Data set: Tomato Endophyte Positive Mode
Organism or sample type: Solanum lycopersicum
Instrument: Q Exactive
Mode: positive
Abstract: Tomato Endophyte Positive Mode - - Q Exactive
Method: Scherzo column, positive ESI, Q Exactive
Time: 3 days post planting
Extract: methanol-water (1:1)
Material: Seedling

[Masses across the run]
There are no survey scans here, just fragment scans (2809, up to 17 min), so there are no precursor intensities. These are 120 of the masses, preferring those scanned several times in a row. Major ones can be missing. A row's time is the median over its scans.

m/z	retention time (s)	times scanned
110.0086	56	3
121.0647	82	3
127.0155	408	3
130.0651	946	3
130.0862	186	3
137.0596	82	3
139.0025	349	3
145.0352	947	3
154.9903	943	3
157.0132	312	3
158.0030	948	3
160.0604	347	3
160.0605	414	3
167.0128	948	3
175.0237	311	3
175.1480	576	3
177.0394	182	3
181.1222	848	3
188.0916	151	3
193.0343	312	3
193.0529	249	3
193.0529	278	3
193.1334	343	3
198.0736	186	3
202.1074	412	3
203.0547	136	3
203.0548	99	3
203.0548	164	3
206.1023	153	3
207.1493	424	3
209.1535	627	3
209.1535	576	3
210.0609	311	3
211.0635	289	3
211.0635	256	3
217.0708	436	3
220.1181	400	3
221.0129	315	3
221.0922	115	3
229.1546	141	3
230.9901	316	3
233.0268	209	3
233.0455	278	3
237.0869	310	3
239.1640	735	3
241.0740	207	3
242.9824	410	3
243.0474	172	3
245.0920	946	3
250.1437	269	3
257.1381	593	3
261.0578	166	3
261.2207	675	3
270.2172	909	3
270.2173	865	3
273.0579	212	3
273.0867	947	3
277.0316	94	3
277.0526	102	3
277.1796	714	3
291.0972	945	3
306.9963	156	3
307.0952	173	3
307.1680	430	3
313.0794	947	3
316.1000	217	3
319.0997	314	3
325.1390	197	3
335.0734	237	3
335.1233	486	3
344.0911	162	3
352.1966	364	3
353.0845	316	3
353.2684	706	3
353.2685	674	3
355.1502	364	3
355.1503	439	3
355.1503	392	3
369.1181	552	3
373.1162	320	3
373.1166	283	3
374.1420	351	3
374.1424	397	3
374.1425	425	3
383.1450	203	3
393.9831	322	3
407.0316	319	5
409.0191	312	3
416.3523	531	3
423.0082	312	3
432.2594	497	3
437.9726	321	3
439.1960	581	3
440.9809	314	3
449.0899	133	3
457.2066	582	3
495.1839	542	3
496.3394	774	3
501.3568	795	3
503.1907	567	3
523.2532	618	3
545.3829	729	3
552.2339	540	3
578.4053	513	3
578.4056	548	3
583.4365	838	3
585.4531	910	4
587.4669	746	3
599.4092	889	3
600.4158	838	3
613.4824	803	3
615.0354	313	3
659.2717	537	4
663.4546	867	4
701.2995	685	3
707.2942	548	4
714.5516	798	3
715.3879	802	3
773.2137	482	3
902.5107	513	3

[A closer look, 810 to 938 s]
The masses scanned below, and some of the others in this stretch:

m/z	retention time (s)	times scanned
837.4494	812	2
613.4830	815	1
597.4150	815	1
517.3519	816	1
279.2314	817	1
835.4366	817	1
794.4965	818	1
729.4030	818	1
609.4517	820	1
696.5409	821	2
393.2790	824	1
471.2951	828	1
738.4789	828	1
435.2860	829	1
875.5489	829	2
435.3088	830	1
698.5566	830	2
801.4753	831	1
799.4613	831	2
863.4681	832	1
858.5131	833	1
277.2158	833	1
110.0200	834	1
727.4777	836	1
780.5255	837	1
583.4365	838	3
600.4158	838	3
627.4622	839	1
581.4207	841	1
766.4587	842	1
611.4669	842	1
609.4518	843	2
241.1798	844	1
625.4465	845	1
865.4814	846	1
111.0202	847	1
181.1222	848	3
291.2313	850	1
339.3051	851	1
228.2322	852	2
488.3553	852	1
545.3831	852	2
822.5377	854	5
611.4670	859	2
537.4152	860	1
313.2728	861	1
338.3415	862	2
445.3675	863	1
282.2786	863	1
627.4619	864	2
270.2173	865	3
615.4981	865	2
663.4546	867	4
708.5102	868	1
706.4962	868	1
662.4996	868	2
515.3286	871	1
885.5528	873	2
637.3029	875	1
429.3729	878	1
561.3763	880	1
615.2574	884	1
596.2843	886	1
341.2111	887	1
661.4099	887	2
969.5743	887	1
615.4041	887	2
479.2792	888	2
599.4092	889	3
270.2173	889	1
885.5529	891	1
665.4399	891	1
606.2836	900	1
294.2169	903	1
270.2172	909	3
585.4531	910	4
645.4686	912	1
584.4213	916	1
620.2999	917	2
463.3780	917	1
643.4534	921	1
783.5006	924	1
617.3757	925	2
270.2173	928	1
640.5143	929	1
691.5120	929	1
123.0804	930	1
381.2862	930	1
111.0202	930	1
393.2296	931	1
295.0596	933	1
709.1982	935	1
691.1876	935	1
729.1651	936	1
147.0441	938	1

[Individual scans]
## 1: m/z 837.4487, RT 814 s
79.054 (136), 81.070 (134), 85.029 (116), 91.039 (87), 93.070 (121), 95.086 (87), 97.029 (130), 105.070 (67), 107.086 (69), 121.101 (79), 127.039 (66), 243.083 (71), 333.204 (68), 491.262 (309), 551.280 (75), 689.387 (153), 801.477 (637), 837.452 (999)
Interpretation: Small ions: 127.039 C6H7O3+, 121.101 C9H13+, 107.086 C8H11+, 105.070 C8H9+, 97.029 C5H5O2+, 95.086 C7H11+, 93.070 C7H9+, 91.039 C3H7O3+, 85.029 C4H5O2+, 81.070 C6H9+, 79.054 C6H7+. No confident formula. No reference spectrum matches.

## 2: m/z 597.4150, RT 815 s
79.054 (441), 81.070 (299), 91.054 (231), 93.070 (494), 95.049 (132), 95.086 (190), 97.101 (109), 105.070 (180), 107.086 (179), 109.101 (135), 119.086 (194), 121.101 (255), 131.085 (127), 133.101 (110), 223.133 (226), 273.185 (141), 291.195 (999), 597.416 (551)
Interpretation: Best ion formula, uncertain: C37H57O6+. Confidence 0.81.
Peak formulas, by exact mass: 79.054: C6H7+; 81.070: C6H9+; 91.054: C7H7+; 93.070: C7H9+; 95.049: C6H7O+; 95.086: C7H11+; 97.101: C7H13+; 105.070: C8H9+; 107.086: C8H11+; 109.101: C8H13+; 119.086: C9H11+; 121.101: C9H13+; 131.085: C10H11+; 133.101: C10H13+; 223.133: C13H19O3+; 273.185: C18H25O2+; 291.195: C18H27O3+; 597.416: C37H57O6+ (precursor)

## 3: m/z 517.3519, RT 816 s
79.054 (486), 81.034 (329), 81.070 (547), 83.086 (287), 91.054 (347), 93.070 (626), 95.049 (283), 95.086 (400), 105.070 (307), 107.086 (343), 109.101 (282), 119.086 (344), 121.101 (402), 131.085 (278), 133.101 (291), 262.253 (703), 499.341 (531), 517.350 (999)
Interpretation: The ion is C31H49O6+. Confidence 0.98.
Peak formulas, by exact mass: 79.054: C6H7+; 81.034: C5H5O+; 81.070: C6H9+; 83.086: C6H11+; 91.054: C7H7+; 93.070: C7H9+; 95.049: C6H7O+; 95.086: C7H11+; 105.070: C8H9+; 107.086: C8H11+; 109.101: C8H13+; 119.086: C9H11+; 121.101: C9H13+; 131.085: C10H11+; 133.101: C10H13+; 499.341: C31H47O5+ (loss of H2O); 517.350: C31H49O6+ (precursor)

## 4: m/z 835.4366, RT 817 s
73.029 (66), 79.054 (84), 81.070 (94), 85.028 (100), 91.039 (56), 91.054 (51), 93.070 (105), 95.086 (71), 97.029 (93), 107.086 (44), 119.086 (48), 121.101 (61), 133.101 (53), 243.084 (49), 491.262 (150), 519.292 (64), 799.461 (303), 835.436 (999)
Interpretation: Precursor loses HCl to 799.461. Small ions: 133.101 C10H13+, 121.101 C9H13+, 119.086 C9H11+, 107.086 C8H11+, 97.029 C5H5O2+, 95.086 C7H11+, 93.070 C7H9+, 91.054 C7H7+, 91.039 C3H7O3+, 85.028 C4H5O2+, 81.070 C6H9+, 79.054 C6H7+, 73.029 C3H5O2+. Possible markers: 91.054 (benzyl or tropylium). No confident formula. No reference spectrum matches.

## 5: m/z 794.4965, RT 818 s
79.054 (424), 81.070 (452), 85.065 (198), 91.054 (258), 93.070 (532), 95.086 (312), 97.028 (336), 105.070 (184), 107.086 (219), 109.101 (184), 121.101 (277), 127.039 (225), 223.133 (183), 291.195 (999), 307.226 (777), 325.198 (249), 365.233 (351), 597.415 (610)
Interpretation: Small ions: 127.039 C6H7O3+, 121.101 C9H13+, 109.101 C8H13+, 107.086 C8H11+, 105.070 C8H9+, 97.028 C5H5O2+, 95.086 C7H11+, 93.070 C7H9+, 91.054 C7H7+, 85.065 C5H9O+, 81.070 C6H9+, 79.054 C6H7+. Possible markers: 91.054 (benzyl or tropylium). No confident formula. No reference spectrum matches.

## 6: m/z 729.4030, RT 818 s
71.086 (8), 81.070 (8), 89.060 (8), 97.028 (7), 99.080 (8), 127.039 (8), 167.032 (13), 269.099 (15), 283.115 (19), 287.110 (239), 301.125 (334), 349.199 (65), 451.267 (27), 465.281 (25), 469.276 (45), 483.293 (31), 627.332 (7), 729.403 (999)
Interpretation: Ranked ion formulas (unconfirmed): C35H62NaO14+ 0.26. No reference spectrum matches.

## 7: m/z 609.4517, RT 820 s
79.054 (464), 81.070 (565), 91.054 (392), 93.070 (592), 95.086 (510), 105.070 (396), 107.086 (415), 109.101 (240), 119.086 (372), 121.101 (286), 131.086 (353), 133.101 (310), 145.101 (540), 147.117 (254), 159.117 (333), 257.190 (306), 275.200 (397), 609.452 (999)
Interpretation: Best ion formula, uncertain: C39H61O5+. Confidence 0.74.
Peak formulas, by exact mass: 79.054: C6H7+; 81.070: C6H9+; 91.054: C7H7+; 93.070: C7H9+; 95.086: C7H11+; 105.070: C8H9+; 107.086: C8H11+; 109.101: C8H13+; 119.086: C9H11+; 121.101: C9H13+; 131.086: C10H11+; 133.101: C10H13+; 145.101: C11H13+; 147.117: C11H15+; 159.117: C12H15+; 257.190: C18H25O+; 275.200: C18H27O2+; 609.452: C39H61O5+ (precursor)

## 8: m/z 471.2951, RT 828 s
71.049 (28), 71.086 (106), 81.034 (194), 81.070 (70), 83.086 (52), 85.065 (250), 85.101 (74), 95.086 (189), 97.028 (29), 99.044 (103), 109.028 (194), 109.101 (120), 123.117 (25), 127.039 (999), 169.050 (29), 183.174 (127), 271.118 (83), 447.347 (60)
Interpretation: Best ion formula, uncertain: C25H43O8+. Confidence 0.70.
Peak formulas, by exact mass: 71.086: C5H11+; 81.034: C5H5O+; 81.070: C6H9+; 83.086: C6H11+; 85.065: C5H9O+; 85.101: C6H13+; 95.086: C7H11+; 99.044: C5H7O2+; 109.028: C6H5O2+; 109.101: C8H13+; 127.039: C6H7O3+; 183.174: C12H23O+; 271.118: C13H19O6+

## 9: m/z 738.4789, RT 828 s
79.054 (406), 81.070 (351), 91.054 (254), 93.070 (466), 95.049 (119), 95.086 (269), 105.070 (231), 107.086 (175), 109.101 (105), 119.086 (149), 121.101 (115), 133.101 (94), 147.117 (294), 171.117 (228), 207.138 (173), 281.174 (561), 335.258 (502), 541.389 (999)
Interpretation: Best ion formula, uncertain: C40H68NO11+. Another ion of the same compound would help confirm this. Confidence 0.71.
Peak formulas, by exact mass: 79.054: C6H7+; 81.070: C6H9+; 91.054: C7H7+; 93.070: C7H9+; 95.049: C6H7O+; 95.086: C7H11+; 105.070: C8H9+; 107.086: C8H11+; 109.101: C8H13+; 119.086: C9H11+; 121.101: C9H13+; 133.101: C10H13+; 147.117: C11H15+; 171.117: C13H15+; 207.138: C13H19O2+; 281.174: C16H25O4+; 335.258: C21H35O3+; 541.389: C34H53O5+

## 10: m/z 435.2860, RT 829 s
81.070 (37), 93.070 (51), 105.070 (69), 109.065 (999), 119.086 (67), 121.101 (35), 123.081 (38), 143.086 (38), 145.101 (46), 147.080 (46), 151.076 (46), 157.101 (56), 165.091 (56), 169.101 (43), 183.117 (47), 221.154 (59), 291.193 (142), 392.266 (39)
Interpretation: Ranked ion formulas (unconfirmed): C22H44O6P+ 0.51; C24H39N2O5+ 0.19. If right, neutral C22H43O6P, [M+H]+. Under C22H44O6P+: peaks explained: 221.154 C14H21O2+, 183.117 C14H15+, 169.101 C13H13+, 165.091 C10H13O2+, 157.101 C12H13+, 151.076 C9H11O2+, 147.080 C10H11O+, 145.101 C11H13+, 119.086 C9H11+, 109.065 C7H9O+, 105.070 C8H9+, 93.070 C7H9+. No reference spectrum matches.

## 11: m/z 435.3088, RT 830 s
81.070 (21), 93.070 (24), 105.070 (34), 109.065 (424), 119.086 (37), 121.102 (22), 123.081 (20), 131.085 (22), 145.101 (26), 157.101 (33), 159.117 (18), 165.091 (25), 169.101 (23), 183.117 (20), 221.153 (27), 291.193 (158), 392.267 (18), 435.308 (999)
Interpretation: Small ions: 169.101 C13H13+, 157.101 C12H13+, 145.101 C11H13+, 131.085 C10H11+, 121.102 C9H13+, 119.086 C9H11+, 109.065 C7H9O+, 105.070 C8H9+, 93.070 C7H9+. No confident formula. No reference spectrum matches.

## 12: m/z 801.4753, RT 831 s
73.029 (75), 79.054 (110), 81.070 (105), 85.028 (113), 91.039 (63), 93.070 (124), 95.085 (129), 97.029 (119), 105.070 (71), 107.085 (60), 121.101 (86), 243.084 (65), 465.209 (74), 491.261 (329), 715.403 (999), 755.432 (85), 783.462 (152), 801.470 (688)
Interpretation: Small ions: 121.101 C9H13+, 107.085 C8H11+, 105.070 C8H9+, 97.029 C5H5O2+, 95.085 C7H11+, 93.070 C7H9+, 91.039 C3H7O3+, 85.028 C4H5O2+, 81.070 C6H9+, 79.054 C6H7+, 73.029 C3H5O2+. No confident formula. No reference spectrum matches.

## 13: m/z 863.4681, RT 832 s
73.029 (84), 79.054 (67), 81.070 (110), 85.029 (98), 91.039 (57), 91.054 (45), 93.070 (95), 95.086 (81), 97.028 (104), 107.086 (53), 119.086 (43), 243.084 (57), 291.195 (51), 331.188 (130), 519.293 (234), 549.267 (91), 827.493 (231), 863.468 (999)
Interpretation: Precursor loses HCl to 827.493. Small ions: 119.086 C9H11+, 107.086 C8H11+, 97.028 C5H5O2+, 95.086 C7H11+, 93.070 C7H9+, 91.054 C7H7+, 91.039 C3H7O3+, 85.029 C4H5O2+, 81.070 C6H9+, 79.054 C6H7+, 73.029 C3H5O2+. Possible markers: 91.054 (benzyl or tropylium). No confident formula. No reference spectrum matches.

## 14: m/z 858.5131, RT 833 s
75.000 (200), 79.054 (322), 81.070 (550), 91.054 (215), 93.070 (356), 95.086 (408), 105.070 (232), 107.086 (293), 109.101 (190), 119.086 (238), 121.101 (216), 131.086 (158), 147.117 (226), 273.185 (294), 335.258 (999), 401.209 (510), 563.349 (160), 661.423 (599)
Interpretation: Small ions: 147.117 C11H15+, 131.086 C10H11+, 121.101 C9H13+, 119.086 C9H11+, 109.101 C8H13+, 107.086 C8H11+, 105.070 C8H9+, 95.086 C7H11+, 93.070 C7H9+, 91.054 C7H7+, 81.070 C6H9+, 79.054 C6H7+. Possible markers: 91.054 (benzyl or tropylium). No confident formula. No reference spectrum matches.

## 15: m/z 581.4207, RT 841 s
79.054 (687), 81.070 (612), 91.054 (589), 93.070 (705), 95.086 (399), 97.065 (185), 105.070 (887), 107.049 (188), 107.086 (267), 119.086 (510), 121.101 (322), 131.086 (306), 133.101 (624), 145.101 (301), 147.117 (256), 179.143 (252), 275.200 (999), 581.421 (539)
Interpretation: Ranked ion formulas (unconfirmed): C37H57O5+ 0.75. Under C37H57O5+: fragment formulas: 275.200 C18H27O2+, 179.143 C12H19O+, 147.117 C11H15+, 145.101 C11H13+, 133.101 C10H13+, 131.086 C10H11+, 121.101 C9H13+, 119.086 C9H11+, 107.086 C8H11+, 107.049 C7H7O+, 105.070 C8H9+, 97.065 C6H9O+, 95.086 C7H11+, 93.070 C7H9+, 91.054 C7H7+, 81.070 C6H9+, 79.054 C6H7+. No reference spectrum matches.

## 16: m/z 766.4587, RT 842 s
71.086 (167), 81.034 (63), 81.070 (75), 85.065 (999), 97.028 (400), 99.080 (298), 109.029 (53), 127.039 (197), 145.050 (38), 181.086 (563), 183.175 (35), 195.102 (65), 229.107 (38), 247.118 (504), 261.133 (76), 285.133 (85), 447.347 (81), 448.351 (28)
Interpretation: Small ions: 127.039 C6H7O3+, 109.029 C6H5O2+, 99.080 C6H11O+, 97.028 C5H5O2+, 85.065 C5H9O+, 81.070 C6H9+, 81.034 C5H5O+, 71.086 C5H11+. No confident formula. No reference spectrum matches.

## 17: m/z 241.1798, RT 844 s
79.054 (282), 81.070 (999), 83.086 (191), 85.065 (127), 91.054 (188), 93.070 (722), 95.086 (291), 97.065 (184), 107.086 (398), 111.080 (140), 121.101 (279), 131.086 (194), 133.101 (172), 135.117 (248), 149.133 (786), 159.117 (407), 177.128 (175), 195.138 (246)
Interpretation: Tentatively the lipid FA 12:2;O ethyl ester (C14H24O3, [M+H]+). Confidence 0.58.
Peak formulas, by exact mass: 79.054: C6H7+; 81.070: C6H9+; 83.086: C6H11+; 85.065: C5H9O+; 91.054: C7H7+; 93.070: C7H9+; 95.086: C7H11+; 97.065: C6H9O+; 107.086: C8H11+; 111.080: C7H11O+; 121.101: C9H13+; 131.086: C10H11+; 135.117: C10H15+; 149.133: C11H17+ (loss of C3H8O3); 159.117: C12H15+; 177.128: C12H17O+; 195.138: C12H19O2+ (loss of C2H6O)

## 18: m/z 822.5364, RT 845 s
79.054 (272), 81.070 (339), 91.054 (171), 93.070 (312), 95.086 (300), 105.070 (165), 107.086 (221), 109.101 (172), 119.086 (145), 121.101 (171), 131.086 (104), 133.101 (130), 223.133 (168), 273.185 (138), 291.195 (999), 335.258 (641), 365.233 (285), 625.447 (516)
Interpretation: Ion C45H76NO12+, likely [M+NH4]+ of C45H72O12; structure open. Confidence 0.75.
Peak formulas, by exact mass: 79.054: C6H7+; 81.070: C6H9+; 91.054: C7H7+; 93.070: C7H9+; 95.086: C7H11+; 105.070: C8H9+; 107.086: C8H11+; 109.101: C8H13+; 119.086: C9H11+; 121.101: C9H13+; 131.086: C10H11+; 133.101: C10H13+; 223.133: C13H19O3+; 273.185: C18H25O2+; 291.195: C18H27O3+; 335.258: C21H35O3+; 365.233: C21H33O5+; 625.447: C39H61O6+

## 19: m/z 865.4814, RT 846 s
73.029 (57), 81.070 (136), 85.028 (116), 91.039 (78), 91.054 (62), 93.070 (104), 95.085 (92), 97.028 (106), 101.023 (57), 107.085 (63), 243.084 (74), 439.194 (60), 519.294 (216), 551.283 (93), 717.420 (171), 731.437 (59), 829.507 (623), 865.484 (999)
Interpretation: Precursor loses HCl to 829.507. Small ions: 107.085 C8H11+, 101.023 C4H5O3+, 97.028 C5H5O2+, 95.085 C7H11+, 93.070 C7H9+, 91.054 C7H7+, 91.039 C3H7O3+, 85.028 C4H5O2+, 81.070 C6H9+, 73.029 C3H5O2+. No confident formula. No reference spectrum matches.

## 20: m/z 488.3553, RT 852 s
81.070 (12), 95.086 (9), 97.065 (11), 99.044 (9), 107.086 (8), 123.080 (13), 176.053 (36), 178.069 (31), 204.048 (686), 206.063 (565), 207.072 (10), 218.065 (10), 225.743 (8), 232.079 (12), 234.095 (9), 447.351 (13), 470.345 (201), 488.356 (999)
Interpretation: Precursor loses H2O to 470.345. Ranked ion formulas (unconfirmed): C30H50NO2S+ 0.38. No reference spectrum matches.

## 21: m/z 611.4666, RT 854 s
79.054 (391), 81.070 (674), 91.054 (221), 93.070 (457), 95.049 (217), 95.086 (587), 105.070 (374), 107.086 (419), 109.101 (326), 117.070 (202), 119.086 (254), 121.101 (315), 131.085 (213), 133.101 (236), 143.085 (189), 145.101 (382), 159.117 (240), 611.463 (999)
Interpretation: Ranked ion formulas (unconfirmed): C39H63O5+ 0.88. Under C39H63O5+: fragments: 159.117 C12H15+, 145.101 C11H13+, 143.085 C11H11+, 133.101 C10H13+, 131.085 C10H11+, 121.101 C9H13+, 119.086 C9H11+, 117.070 C9H9+, 109.101 C8H13+, 107.086 C8H11+, 105.070 C8H9+, 95.086 C7H11+, 95.049 C6H7O+, 93.070 C7H9+, 91.054 C7H7+, 81.070 C6H9+, 79.054 C6H7+. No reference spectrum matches.

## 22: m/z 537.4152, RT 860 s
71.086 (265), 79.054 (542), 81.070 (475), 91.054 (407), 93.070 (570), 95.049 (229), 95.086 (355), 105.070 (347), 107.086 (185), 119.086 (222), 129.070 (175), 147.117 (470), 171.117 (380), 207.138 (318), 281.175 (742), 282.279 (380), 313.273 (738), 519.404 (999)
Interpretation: Best ion formula, uncertain: C32H57O6+. Confidence 0.78.
Peak formulas, by exact mass: 71.086: C5H11+; 79.054: C6H7+; 81.070: C6H9+; 91.054: C7H7+; 93.070: C7H9+; 95.049: C6H7O+; 95.086: C7H11+; 105.070: C8H9+; 107.086: C8H11+; 119.086: C9H11+; 129.070: C10H9+; 147.117: C11H15+; 171.117: C13H15+; 207.138: C13H19O2+; 281.175: C16H25O4+; 313.273: C19H37O3+; 519.404: C32H55O5+ (loss of H2O)

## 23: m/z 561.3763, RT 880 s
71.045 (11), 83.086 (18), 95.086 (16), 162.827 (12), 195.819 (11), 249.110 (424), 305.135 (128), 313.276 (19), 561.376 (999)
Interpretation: Best ion formula, uncertain: C31H54NaO7+. Confidence 0.69.
Peak formulas, by exact mass: 83.086: C6H11+; 249.110: C12H18NaO4+; 305.135: C15H22NaO5+; 561.376: C31H54NaO7+ (precursor)

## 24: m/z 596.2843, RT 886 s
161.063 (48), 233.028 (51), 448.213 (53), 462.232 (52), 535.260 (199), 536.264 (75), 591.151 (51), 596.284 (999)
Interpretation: Ranked ion formulas (unconfirmed): C28H47NNaO9S+ 0.20. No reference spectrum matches.

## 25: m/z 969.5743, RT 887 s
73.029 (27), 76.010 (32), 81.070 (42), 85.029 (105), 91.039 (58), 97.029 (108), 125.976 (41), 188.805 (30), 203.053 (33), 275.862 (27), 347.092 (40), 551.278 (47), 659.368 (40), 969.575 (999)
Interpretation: Ion C49H86NaO17+, likely [M+Na]+ of C49H86O17; structure open. A better scan would help confirm this. Confidence 0.72.
Peak formulas, by exact mass: 73.029: C3H5O2+; 81.070: C6H9+; 85.029: C4H5O2+; 91.039: C3H7O3+; 97.029: C5H5O2+; 203.053: C6H12NaO6+; 347.092: C21H15O5+; 969.575: C49H86NaO17+ (precursor)

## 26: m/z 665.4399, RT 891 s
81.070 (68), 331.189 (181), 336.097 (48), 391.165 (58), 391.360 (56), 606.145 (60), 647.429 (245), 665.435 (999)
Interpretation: Precursor loses H2O to 647.429. Small ions: 81.070 C6H9+. No confident formula. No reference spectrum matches.

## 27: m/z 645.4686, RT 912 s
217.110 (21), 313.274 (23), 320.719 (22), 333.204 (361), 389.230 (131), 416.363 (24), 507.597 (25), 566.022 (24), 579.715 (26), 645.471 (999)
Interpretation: Best ion formula, uncertain: C37H66NaO7+. Confidence 0.56.
Peak formulas, by exact mass: 313.274: C19H37O3+; 333.204: C18H30NaO4+; 389.230: C21H34NaO5+; 645.471: C37H66NaO7+ (precursor)

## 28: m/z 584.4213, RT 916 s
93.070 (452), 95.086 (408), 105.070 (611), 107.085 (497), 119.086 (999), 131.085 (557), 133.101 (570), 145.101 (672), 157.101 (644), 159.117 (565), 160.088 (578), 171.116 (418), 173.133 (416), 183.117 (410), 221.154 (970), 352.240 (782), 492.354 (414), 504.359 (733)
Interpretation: Small ions: 173.133 C13H17+, 171.116 C13H15+, 159.117 C12H15+, 157.101 C12H13+, 145.101 C11H13+, 133.101 C10H13+, 131.085 C10H11+, 119.086 C9H11+, 107.085 C8H11+, 105.070 C8H9+, 95.086 C7H11+, 93.070 C7H9+. Ranked ion formulas (unconfirmed): C38H54N3O2+ 0.25. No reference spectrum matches.

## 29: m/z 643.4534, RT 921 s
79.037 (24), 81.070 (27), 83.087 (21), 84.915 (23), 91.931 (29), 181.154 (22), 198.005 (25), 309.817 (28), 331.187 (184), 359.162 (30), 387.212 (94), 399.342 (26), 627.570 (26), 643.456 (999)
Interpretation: Best ion formula, uncertain: C37H64NaO7+.

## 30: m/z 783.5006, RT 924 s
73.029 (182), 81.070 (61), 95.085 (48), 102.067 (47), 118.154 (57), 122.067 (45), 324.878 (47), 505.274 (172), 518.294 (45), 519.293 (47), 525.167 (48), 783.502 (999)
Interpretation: Best ion formula, uncertain: C44H72NaO10+.

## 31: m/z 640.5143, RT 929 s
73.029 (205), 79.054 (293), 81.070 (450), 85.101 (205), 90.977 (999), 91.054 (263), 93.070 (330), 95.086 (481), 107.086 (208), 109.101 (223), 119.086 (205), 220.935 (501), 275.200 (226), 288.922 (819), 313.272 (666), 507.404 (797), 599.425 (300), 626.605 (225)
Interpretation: Best ion formula, uncertain: C37H70NO7+. Confidence 0.76.
Peak formulas, by exact mass: 73.029: C3H5O2+; 79.054: C6H7+; 81.070: C6H9+; 85.101: C6H13+; 91.054: C7H7+; 93.070: C7H9+; 95.086: C7H11+; 107.086: C8H11+; 109.101: C8H13+; 119.086: C9H11+; 275.200: C18H27O2+; 507.404: C31H55O5+

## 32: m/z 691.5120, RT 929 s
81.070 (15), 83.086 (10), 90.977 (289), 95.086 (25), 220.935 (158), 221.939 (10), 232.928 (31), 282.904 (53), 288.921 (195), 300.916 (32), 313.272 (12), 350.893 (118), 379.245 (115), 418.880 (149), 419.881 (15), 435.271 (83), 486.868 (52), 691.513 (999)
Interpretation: Reads as inorganic or metal-containing ion. Confidence 0.80.

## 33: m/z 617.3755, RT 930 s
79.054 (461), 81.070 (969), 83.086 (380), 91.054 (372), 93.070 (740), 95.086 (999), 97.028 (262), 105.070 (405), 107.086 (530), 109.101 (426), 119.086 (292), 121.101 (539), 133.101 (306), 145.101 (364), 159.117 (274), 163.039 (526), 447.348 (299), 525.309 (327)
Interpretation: Small ions: 159.117 C12H15+, 145.101 C11H13+, 133.101 C10H13+, 121.101 C9H13+, 119.086 C9H11+, 109.101 C8H13+, 107.086 C8H11+, 105.070 C8H9+, 97.028 C5H5O2+, 95.086 C7H11+, 93.070 C7H9+, 91.054 C7H7+, 83.086 C6H11+, 81.070 C6H9+, 79.054 C6H7+. Possible markers: 91.054 (benzyl or tropylium). Ranked ion formulas (unconfirmed): C29H53N4O10+ 0.15; C39H54O4P+ 0.12. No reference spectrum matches.

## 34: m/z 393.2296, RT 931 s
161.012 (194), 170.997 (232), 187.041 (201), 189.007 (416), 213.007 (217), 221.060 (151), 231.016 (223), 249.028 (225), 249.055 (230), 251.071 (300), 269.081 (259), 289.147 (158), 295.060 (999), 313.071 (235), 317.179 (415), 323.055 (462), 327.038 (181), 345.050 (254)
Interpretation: No confident formula. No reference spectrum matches.

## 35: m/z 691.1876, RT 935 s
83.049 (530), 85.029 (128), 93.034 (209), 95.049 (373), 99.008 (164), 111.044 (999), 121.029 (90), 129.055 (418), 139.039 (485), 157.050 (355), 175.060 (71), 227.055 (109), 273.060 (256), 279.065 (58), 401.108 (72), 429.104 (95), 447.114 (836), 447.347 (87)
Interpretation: Best ion formula, uncertain: C32H35O17+. Confidence 0.64.
Peak formulas, by exact mass: 83.049: C5H7O+; 85.029: C4H5O2+; 93.034: C6H5O+; 95.049: C6H7O+; 99.008: C4H3O3+; 111.044: C6H7O2+; 121.029: C7H5O2+; 129.055: C6H9O3+; 139.039: C7H7O3+; 157.050: C7H9O4+; 175.060: C7H11O5+; 227.055: C10H11O6+; 273.060: C11H13O8+; 279.065: C17H11O4+; 401.108: C17H21O11+; 429.104: C18H21O12+; 447.114: C18H23O13+

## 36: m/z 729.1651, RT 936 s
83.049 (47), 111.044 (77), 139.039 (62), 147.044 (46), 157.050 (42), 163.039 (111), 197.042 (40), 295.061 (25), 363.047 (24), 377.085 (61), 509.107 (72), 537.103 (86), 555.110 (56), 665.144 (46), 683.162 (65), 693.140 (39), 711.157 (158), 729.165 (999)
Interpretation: Ion C32H34NaO18+, likely [M+Na]+ of C32H34O18; structure open. A better scan would help confirm this. Confidence 0.87.
Candidates for C32H34O18 [M+Na]+, with the chance of each: 0.26 O=C(OC1CC(O)(C(=O)O)CC(O)C1O)C1=Cc2cc(O)c(O)cc2C(c2ccc(O)c(O)c2)C1C(=O)OC1CC(O)(C(=O)O)CC(O)C1O; 0.06 O=C(C=Cc1ccc(O)c2c1C(C(=O)OC1CC(O)(C(=O)O)CC(O)C1O)C(c1ccc(O)c(O)c1)O2)OC1CC(O)(C(=O)O)CC(O)C1O; 0.06 O=C(C=Cc1cc(O)c2c(c1)C(c1ccc(O)c(O)c1)C(C(=O)OC1CC(O)(C(=O)O)CC(O)C1O)O2)OC1CC(O)(C(=O)O)CC(O)C1O; 0.05 O=C(C=Cc1cc(O)c2c(c1)C(C(=O)OC1CC(O)(C(=O)O)CC(O)C1O)C(c1ccc(O)c(O)c1)O2)OC1CC(O)(C(=O)O)CC(O)C1O; 0.05 O=C(C=Cc1cc(O)c(O)c(-c2cc(C=CC(=O)OC3CC(O)(C(=O)O)CC(O)C3O)cc(O)c2O)c1)OC1CC(O)(C(=O)O)CC(O)C1O; 0.52 other
Peak formulas, by exact mass: 83.049: C5H7O+; 111.044: C6H7O2+; 139.039: C7H7O3+; 147.044: C9H7O2+; 157.050: C7H9O4+; 163.039: C9H7O3+; 197.042: C7H10NaO5+; 295.061: C17H11O5+; 363.047: C18H12NaO7+; 377.085: C16H18NaO9+; 537.103: C27H21O12+; 555.110: C25H24NaO13+; 729.165: C32H34NaO18+ (precursor)

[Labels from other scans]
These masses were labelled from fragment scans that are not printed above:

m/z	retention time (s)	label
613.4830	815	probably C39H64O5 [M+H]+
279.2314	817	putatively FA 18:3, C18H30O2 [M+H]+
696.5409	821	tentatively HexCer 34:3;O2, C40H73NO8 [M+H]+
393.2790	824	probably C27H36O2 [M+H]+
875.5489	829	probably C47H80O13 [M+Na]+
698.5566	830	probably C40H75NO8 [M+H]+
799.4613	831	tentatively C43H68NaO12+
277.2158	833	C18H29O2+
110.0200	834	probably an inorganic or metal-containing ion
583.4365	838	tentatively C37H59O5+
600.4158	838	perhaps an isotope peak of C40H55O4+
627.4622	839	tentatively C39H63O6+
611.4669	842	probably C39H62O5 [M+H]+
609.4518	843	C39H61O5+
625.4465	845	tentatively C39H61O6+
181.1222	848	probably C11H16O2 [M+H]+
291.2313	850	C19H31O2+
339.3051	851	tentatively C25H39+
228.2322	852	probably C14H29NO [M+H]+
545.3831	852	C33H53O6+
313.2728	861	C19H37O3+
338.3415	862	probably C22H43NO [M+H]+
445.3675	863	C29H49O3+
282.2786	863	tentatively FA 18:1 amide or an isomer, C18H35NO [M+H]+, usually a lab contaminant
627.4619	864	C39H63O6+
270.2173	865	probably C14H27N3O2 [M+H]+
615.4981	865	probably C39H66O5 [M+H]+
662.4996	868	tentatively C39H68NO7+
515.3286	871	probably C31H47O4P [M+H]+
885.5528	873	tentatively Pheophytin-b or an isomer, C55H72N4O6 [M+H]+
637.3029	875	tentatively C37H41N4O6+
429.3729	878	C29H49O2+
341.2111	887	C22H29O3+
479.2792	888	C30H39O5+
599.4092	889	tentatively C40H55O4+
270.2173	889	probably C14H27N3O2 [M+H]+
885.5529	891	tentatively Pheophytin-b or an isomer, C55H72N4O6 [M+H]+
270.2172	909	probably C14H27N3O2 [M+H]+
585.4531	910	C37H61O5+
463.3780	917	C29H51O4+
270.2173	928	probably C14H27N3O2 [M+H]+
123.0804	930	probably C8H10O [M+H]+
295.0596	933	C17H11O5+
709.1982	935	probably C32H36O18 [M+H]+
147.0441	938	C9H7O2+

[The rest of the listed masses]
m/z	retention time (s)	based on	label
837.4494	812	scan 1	unassigned
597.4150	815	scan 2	tentatively C37H57O6+
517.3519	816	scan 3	C31H49O6+
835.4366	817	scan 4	unassigned
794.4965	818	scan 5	unassigned
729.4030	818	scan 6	unassigned
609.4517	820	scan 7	tentatively C39H61O5+
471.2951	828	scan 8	tentatively C25H43O8+
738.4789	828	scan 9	tentatively C40H68NO11+
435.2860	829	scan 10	unassigned
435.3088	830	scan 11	unassigned
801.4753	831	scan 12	unassigned
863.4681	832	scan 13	unassigned
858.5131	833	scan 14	unassigned
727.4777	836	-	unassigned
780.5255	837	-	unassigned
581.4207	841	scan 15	unassigned
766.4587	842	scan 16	unassigned
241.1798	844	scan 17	tentatively FA 12:2;O ethyl ester, C14H24O3 [M+H]+
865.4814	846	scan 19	unassigned
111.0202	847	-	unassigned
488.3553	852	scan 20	unassigned
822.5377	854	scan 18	probably C45H72O12 [M+NH4]+
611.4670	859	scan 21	unassigned
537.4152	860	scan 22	tentatively C32H57O6+
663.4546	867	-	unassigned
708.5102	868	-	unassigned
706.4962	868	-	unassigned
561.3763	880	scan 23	tentatively C31H54NaO7+
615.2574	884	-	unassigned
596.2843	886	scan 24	unassigned
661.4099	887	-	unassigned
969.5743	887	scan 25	probably C49H86O17 [M+Na]+
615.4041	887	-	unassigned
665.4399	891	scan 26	unassigned
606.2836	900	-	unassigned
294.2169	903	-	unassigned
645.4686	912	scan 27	tentatively C37H66NaO7+
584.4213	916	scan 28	unassigned
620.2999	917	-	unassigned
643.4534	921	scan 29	tentatively C37H64NaO7+
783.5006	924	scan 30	tentatively C44H72NaO10+
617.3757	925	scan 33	unassigned
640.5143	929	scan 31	tentatively C37H70NO7+
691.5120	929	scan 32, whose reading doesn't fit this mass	unassigned
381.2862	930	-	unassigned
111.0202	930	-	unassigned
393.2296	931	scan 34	unassigned
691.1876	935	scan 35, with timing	probably [M+H-H2O]+ of the molecule that gives 709.1982 (C32H36O18)
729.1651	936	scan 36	probably C32H34O18 [M+Na]+

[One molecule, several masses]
- At 935 s, 2 masses probably come from one molecule, C32H36O18: 709.1982 [M+H]+ and 691.1876 [M+H-H2O]+.